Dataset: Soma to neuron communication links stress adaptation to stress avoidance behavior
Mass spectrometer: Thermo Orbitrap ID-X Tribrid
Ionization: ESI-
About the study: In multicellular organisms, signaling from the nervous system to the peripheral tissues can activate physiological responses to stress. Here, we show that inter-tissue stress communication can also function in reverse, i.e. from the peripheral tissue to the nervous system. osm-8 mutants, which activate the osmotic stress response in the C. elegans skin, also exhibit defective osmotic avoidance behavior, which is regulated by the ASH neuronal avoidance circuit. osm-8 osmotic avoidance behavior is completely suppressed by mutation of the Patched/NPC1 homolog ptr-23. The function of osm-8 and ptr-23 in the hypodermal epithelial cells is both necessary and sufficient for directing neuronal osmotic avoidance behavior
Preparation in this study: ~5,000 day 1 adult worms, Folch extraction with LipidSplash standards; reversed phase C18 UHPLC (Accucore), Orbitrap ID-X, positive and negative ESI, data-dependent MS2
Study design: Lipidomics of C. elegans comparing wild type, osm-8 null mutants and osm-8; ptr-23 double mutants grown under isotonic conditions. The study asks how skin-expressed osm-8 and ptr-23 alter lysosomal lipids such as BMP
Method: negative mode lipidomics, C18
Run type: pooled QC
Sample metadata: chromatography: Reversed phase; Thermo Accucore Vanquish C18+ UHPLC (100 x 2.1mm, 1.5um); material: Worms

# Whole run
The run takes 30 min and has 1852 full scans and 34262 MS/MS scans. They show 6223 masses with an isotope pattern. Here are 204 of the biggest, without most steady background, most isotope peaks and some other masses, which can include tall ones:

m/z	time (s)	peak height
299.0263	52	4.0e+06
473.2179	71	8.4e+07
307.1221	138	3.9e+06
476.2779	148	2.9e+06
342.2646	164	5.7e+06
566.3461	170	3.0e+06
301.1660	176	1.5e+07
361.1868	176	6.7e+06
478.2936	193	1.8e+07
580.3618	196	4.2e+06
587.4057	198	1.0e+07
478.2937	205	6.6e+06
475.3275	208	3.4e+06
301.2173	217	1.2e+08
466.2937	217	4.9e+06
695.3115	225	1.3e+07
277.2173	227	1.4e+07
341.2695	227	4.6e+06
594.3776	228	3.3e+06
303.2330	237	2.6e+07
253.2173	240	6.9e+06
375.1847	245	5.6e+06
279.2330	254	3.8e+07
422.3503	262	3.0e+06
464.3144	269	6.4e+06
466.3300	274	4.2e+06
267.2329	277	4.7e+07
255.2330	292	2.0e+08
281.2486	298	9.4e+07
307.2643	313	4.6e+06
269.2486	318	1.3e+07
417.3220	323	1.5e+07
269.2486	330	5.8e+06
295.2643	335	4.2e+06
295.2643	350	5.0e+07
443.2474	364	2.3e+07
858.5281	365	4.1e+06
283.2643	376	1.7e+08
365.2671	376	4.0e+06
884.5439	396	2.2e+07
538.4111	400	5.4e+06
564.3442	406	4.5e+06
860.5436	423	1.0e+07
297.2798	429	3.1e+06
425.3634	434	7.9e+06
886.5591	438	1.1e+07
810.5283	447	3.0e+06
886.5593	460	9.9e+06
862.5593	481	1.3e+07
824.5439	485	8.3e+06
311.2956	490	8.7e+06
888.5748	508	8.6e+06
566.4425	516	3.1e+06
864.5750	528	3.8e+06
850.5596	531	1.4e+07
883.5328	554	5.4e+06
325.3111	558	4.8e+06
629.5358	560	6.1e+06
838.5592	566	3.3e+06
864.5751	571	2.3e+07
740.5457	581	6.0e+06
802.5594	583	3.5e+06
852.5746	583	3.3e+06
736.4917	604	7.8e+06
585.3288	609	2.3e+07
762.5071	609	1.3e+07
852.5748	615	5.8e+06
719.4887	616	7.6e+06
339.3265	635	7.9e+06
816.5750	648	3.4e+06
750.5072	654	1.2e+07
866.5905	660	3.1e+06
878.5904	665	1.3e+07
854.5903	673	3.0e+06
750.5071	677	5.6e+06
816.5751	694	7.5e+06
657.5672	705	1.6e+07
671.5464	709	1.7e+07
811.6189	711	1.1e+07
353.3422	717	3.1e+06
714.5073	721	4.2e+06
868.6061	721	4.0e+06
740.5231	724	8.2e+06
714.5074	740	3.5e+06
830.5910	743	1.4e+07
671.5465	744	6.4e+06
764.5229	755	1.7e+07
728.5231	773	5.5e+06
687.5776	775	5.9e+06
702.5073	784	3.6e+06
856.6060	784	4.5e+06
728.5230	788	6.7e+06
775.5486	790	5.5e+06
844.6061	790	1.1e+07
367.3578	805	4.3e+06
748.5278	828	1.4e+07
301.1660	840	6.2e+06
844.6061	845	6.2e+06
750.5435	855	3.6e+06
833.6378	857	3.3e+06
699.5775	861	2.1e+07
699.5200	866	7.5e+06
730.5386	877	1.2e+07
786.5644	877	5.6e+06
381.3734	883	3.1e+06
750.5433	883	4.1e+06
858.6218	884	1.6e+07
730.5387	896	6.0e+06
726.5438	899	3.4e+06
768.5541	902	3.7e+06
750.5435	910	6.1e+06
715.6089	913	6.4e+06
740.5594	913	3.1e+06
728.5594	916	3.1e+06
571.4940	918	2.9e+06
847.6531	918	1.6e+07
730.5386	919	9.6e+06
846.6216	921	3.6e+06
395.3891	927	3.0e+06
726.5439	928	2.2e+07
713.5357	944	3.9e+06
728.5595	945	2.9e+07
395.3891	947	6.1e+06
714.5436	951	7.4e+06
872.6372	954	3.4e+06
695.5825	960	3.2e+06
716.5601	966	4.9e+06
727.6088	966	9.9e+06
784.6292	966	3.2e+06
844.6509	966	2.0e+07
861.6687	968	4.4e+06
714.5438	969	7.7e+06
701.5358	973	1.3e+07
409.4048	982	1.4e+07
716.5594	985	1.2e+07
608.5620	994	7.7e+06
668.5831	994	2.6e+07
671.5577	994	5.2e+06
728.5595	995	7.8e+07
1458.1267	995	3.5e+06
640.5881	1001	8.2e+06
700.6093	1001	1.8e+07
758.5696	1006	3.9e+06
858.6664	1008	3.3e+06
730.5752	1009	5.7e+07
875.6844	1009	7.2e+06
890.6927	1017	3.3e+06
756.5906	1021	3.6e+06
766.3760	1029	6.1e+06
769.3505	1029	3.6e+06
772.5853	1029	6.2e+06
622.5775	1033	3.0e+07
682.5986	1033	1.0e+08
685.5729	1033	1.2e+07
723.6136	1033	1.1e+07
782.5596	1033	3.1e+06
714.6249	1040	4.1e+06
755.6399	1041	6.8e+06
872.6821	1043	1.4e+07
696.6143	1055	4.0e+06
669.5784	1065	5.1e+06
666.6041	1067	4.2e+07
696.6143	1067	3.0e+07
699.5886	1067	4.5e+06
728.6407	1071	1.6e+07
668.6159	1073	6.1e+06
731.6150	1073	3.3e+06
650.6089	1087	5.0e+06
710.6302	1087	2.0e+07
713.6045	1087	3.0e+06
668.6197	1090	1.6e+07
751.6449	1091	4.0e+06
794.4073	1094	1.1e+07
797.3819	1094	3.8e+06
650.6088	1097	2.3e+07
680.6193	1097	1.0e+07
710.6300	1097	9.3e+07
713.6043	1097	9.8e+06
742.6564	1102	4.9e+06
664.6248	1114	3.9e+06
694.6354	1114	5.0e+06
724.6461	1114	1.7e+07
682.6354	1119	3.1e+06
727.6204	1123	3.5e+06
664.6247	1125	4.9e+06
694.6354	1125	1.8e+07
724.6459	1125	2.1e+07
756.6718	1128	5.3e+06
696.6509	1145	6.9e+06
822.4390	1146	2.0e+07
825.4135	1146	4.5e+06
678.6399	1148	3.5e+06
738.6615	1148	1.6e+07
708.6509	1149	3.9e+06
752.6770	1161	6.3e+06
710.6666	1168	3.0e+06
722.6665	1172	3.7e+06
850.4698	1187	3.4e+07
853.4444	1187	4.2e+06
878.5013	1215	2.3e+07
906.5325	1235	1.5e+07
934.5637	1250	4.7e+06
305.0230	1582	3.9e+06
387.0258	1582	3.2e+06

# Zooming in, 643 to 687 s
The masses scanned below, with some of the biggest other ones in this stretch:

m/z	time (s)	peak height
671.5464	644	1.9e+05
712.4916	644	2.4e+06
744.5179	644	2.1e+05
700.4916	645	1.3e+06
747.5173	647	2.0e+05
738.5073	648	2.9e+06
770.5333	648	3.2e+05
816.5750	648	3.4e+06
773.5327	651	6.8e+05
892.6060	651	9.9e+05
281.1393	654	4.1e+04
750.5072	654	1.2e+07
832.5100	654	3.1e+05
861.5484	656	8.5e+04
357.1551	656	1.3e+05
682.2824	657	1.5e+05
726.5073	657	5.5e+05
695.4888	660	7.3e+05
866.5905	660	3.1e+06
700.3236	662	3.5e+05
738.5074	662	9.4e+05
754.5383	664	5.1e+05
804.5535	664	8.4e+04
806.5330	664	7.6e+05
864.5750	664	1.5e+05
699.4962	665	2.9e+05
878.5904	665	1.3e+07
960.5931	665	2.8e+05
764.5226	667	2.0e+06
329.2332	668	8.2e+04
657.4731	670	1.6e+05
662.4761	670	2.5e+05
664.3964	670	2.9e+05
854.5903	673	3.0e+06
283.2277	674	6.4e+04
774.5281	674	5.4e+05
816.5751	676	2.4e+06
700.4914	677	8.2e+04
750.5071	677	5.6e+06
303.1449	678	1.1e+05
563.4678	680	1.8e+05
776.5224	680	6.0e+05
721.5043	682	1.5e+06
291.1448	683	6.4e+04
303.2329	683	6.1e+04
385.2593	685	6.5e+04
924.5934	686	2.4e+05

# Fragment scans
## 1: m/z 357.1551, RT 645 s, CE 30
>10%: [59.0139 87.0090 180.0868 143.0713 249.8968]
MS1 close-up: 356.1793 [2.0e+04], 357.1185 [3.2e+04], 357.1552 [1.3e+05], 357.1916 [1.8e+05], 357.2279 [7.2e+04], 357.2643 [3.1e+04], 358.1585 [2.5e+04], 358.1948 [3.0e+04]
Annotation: Tentative composition C17H25O8-. The spectrum may be mixed.
Assigned peaks:
  143.0713 = C7H11O3-
  87.0090 = C3H3O3-
  59.0139 = C2H3O2-

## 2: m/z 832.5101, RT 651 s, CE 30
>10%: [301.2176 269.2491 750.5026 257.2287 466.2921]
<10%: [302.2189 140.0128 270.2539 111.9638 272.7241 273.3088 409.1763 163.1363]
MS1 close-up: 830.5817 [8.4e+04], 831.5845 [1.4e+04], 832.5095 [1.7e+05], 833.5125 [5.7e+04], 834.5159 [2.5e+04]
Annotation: A weak lead: PE 38:5, C43H76NO8P, [M-H+HCOONa]-. This ion alone may not settle the call.
Assigned peaks:
  466.2921 = C20H46NNaO7P-
  409.1763 = C19H31NaO6P-
  301.2176 = C20H29O2-
  269.2491 = C17H33O2-

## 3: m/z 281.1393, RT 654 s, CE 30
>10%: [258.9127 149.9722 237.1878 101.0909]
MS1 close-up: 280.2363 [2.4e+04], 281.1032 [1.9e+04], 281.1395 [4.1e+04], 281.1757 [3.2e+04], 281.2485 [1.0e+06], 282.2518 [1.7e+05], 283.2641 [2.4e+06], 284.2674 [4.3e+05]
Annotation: Tentative composition C15H21O5-. This ion alone may not settle the call. The spectrum may be mixed.

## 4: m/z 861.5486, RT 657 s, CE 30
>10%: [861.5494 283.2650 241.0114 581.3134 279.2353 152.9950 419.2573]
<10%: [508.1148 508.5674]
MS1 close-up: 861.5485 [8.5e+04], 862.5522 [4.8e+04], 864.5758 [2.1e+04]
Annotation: C45H82O13P-; most likely C45H83O13P as [M-H]-. No structure assigned. Likely class: Glycerophospholipids.
Assigned peaks:
  861.5494 = C45H82O13P- (precursor)
  419.2573 = C21H40O6P-
  283.2650 = C18H35O2-
  241.0114 = C6H10O8P-
  152.9950 = C3H6O5P-

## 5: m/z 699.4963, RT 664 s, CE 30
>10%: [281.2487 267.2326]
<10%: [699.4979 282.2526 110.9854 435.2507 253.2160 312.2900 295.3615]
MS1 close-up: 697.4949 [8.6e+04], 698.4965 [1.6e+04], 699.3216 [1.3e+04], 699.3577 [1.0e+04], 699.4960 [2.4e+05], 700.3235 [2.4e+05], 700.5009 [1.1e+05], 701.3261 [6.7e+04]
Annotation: C39H72O8P-; most likely C39H73O8P as [M-H]-. No structure assigned. Likely class: Glycerophospholipids.
Assigned peaks:
  699.4979 = C39H72O8P- (precursor)
  281.2487 = C18H33O2-
  267.2326 = C17H31O2-
  110.9854 = CH4O4P-
Possible structures for C39H73O8P [M-H]- (probability):
  CCCCCCCC=CCCCCCCCC(=O)OC(COC(=O)CCCCCCCC=CCCCCCCCC)COP(=O)(O)OC (0.21)
  CCCCCCCC=CCCCCCCCC(=O)OCC(COP(=O)(O)OC)OC(=O)CCCCCCCC=CCCCCCCCC (0.21)
  CCCCCCC=CCC=CCCCCCCCC(=O)OC(COC(=O)CCCCCCCCCCCCCCC)COP(=O)(O)OC (0.05)
  other (0.53)

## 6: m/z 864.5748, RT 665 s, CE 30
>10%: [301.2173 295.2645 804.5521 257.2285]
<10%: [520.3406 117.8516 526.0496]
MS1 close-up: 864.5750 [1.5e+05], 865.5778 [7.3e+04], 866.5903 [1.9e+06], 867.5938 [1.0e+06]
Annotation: Fragments are those of a phosphatidylcholine. Mass fits PC 19:1_20:5, C47H82NO8P, as [M+HCOO]-.
Assigned peaks:
  520.3406 = C26H51NO7P-
  301.2173 = C20H29O2-
  295.2645 = C19H35O2-

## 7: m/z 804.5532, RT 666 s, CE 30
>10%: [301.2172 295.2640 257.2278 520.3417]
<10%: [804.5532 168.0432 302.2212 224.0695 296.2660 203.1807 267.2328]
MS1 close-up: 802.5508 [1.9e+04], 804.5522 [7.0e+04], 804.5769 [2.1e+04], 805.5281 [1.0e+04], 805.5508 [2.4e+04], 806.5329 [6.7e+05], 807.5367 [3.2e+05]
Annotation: Tentative composition C46H79NO8P-.
Assigned peaks:
  804.5532 = C46H79NO8P- (precursor)
  520.3417 = C26H51NO7P-
  301.2172 = C20H29O2-
  295.2640 = C19H35O2-
  257.2278 = C19H29-
  224.0695 = C7H15NO5P-
  168.0432 = C4H11NO4P-

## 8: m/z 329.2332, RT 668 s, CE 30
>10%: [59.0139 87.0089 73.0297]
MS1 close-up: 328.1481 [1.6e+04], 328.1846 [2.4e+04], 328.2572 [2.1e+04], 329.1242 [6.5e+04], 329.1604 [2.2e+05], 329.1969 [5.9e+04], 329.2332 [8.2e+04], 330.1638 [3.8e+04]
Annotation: The ion is C18H33O5-.
Assigned peaks:
  87.0089 = C3H3O3-
  73.0297 = C3H5O2-
  59.0139 = C2H3O2-

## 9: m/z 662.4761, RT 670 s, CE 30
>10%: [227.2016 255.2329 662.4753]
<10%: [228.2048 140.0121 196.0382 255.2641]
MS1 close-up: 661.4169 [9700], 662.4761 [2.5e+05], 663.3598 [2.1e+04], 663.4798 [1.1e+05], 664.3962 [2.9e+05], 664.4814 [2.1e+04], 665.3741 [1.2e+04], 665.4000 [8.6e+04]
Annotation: PE 14:0_16:0, C35H70NO8P, [M-H]-; phosphatidylethanolamine by its class-specific fragments.
Assigned peaks:
  662.4753 = C35H69NO8P- (precursor)
  255.2329 = C16H31O2-
  227.2016 = C14H27O2-

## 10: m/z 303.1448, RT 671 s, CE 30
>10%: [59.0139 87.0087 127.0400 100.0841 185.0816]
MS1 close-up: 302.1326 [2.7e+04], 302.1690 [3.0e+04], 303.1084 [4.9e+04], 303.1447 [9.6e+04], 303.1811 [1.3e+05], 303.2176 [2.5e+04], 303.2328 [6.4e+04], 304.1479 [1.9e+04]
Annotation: The ion is C14H23O7-.
Assigned peaks:
  185.0816 = C9H13O4-
  127.0400 = C6H7O3-
  87.0087 = C3H3O3-
  59.0139 = C2H3O2-

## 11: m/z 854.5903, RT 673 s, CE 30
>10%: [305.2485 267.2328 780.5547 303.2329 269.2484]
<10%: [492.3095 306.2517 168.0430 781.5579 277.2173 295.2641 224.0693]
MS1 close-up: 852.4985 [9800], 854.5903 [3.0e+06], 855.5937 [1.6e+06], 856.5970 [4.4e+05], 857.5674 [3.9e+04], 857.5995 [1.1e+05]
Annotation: PC 17:1_20:3, C45H82NO8P, [M+CH3COO]-; phosphatidylcholine by its class-specific fragments.
Assigned peaks:
  780.5547 = C44H79NO8P- (loss of C3H6O2)
  492.3095 = C24H47NO7P-
  305.2485 = C20H33O2-
  303.2329 = C20H31O2-
  277.2173 = C18H29O2-
  269.2484 = C17H33O2-
  267.2328 = C17H31O2-
  168.0430 = C4H11NO4P-

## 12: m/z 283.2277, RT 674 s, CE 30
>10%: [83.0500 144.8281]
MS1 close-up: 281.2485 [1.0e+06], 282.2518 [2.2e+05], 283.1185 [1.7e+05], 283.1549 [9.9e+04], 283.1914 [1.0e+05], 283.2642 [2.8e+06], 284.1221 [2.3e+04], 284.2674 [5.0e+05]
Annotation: The ion is C17H31O3-. A better scan would help confirm this. The spectrum may be mixed.
Assigned peaks:
  83.0500 = C5H7O-

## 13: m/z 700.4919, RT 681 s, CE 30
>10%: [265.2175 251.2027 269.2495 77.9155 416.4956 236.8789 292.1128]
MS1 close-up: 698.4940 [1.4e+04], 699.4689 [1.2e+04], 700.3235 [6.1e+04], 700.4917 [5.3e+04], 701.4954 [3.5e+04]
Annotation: Tentative composition C38H71NO8P-.
Assigned peaks:
  269.2495 = C17H33O2-
  265.2175 = C17H29O2-

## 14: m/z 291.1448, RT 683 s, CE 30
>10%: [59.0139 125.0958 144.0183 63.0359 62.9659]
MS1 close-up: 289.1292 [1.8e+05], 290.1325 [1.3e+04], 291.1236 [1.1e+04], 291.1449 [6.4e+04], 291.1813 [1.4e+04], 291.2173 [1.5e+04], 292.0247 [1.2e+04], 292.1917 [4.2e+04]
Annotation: The ion is C13H23O7-. This ion alone may not settle the call.

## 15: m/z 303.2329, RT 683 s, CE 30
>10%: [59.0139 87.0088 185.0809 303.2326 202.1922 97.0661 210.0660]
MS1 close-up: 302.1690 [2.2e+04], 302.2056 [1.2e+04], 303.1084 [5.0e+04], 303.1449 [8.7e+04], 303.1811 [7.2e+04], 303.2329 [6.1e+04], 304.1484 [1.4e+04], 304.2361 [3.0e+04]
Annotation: The ion is C20H31O2-. Possibly formed in the source. The spectrum may be mixed.

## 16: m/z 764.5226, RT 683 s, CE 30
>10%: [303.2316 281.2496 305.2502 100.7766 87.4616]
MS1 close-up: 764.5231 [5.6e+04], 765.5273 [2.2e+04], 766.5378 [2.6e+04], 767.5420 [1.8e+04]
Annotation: The ion is C43H75NO8P-.

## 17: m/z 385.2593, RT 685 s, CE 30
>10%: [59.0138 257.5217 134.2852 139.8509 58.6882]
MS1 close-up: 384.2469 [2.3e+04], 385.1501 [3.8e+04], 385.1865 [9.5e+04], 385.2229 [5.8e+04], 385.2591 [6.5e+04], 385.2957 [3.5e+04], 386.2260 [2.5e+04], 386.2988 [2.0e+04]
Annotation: The ion is C21H37O6-. A better scan would help confirm this. The spectrum may be mixed.

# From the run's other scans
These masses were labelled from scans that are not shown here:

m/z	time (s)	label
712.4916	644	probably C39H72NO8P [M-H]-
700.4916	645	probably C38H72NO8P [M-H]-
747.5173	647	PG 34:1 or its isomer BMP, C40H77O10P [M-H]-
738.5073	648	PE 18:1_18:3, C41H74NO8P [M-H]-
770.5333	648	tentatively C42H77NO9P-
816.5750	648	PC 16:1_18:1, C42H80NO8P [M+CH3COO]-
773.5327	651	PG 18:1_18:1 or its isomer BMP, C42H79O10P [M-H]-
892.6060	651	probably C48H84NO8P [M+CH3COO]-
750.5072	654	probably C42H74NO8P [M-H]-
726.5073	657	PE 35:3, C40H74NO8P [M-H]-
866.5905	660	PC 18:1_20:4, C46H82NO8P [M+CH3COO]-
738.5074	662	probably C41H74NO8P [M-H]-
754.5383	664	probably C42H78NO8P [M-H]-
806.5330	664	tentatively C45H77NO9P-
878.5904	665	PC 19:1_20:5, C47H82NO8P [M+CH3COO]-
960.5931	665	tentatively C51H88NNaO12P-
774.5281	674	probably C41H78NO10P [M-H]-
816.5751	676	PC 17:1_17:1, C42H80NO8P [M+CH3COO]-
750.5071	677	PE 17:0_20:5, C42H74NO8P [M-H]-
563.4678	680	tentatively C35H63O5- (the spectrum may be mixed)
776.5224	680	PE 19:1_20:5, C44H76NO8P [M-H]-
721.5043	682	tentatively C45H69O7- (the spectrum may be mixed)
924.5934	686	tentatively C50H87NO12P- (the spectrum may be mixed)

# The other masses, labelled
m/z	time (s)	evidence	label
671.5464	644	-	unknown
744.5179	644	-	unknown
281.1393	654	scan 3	tentatively C15H21O5- (the spectrum may be mixed)
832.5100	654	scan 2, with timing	tentatively PE 38:5, C43H76NO8P [M-H+HCOONa]-, though it may just be [M-H+CH3COONa]- of the molecule that gives 750.5072 (C42H74NO8P)
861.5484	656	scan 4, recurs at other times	probably C45H83O13P [M-H]- (perhaps background, or a peak's tail)
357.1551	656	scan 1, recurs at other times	tentatively C17H25O8- (the spectrum may be mixed) (perhaps background, or a peak's tail)
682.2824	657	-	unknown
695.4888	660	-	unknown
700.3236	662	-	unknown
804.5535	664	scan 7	tentatively C46H79NO8P-
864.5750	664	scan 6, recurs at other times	PC 19:1_20:5, C47H82NO8P [M+HCOO]- (perhaps background, or a peak's tail)
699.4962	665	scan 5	probably C39H73O8P [M-H]-
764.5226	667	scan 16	probably C43H75NO8P-
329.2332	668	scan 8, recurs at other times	C18H33O5- (perhaps background, or a peak's tail)
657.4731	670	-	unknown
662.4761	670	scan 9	PE 14:0_16:0, C35H70NO8P [M-H]-
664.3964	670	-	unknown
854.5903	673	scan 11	PC 17:1_20:3, C45H82NO8P [M+CH3COO]-
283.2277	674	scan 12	probably C17H31O3- (the spectrum may be mixed)
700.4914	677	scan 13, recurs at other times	tentatively C38H71NO8P- (perhaps background, or a peak's tail)
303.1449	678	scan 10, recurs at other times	C14H23O7- (perhaps background, or a peak's tail)
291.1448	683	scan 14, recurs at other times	probably C13H23O7- (perhaps background, or a peak's tail)
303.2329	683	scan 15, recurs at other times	probably C20H31O2- (the spectrum may be mixed) (perhaps background, or a peak's tail)
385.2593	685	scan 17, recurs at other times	probably C21H37O6- (the spectrum may be mixed) (perhaps background, or a peak's tail)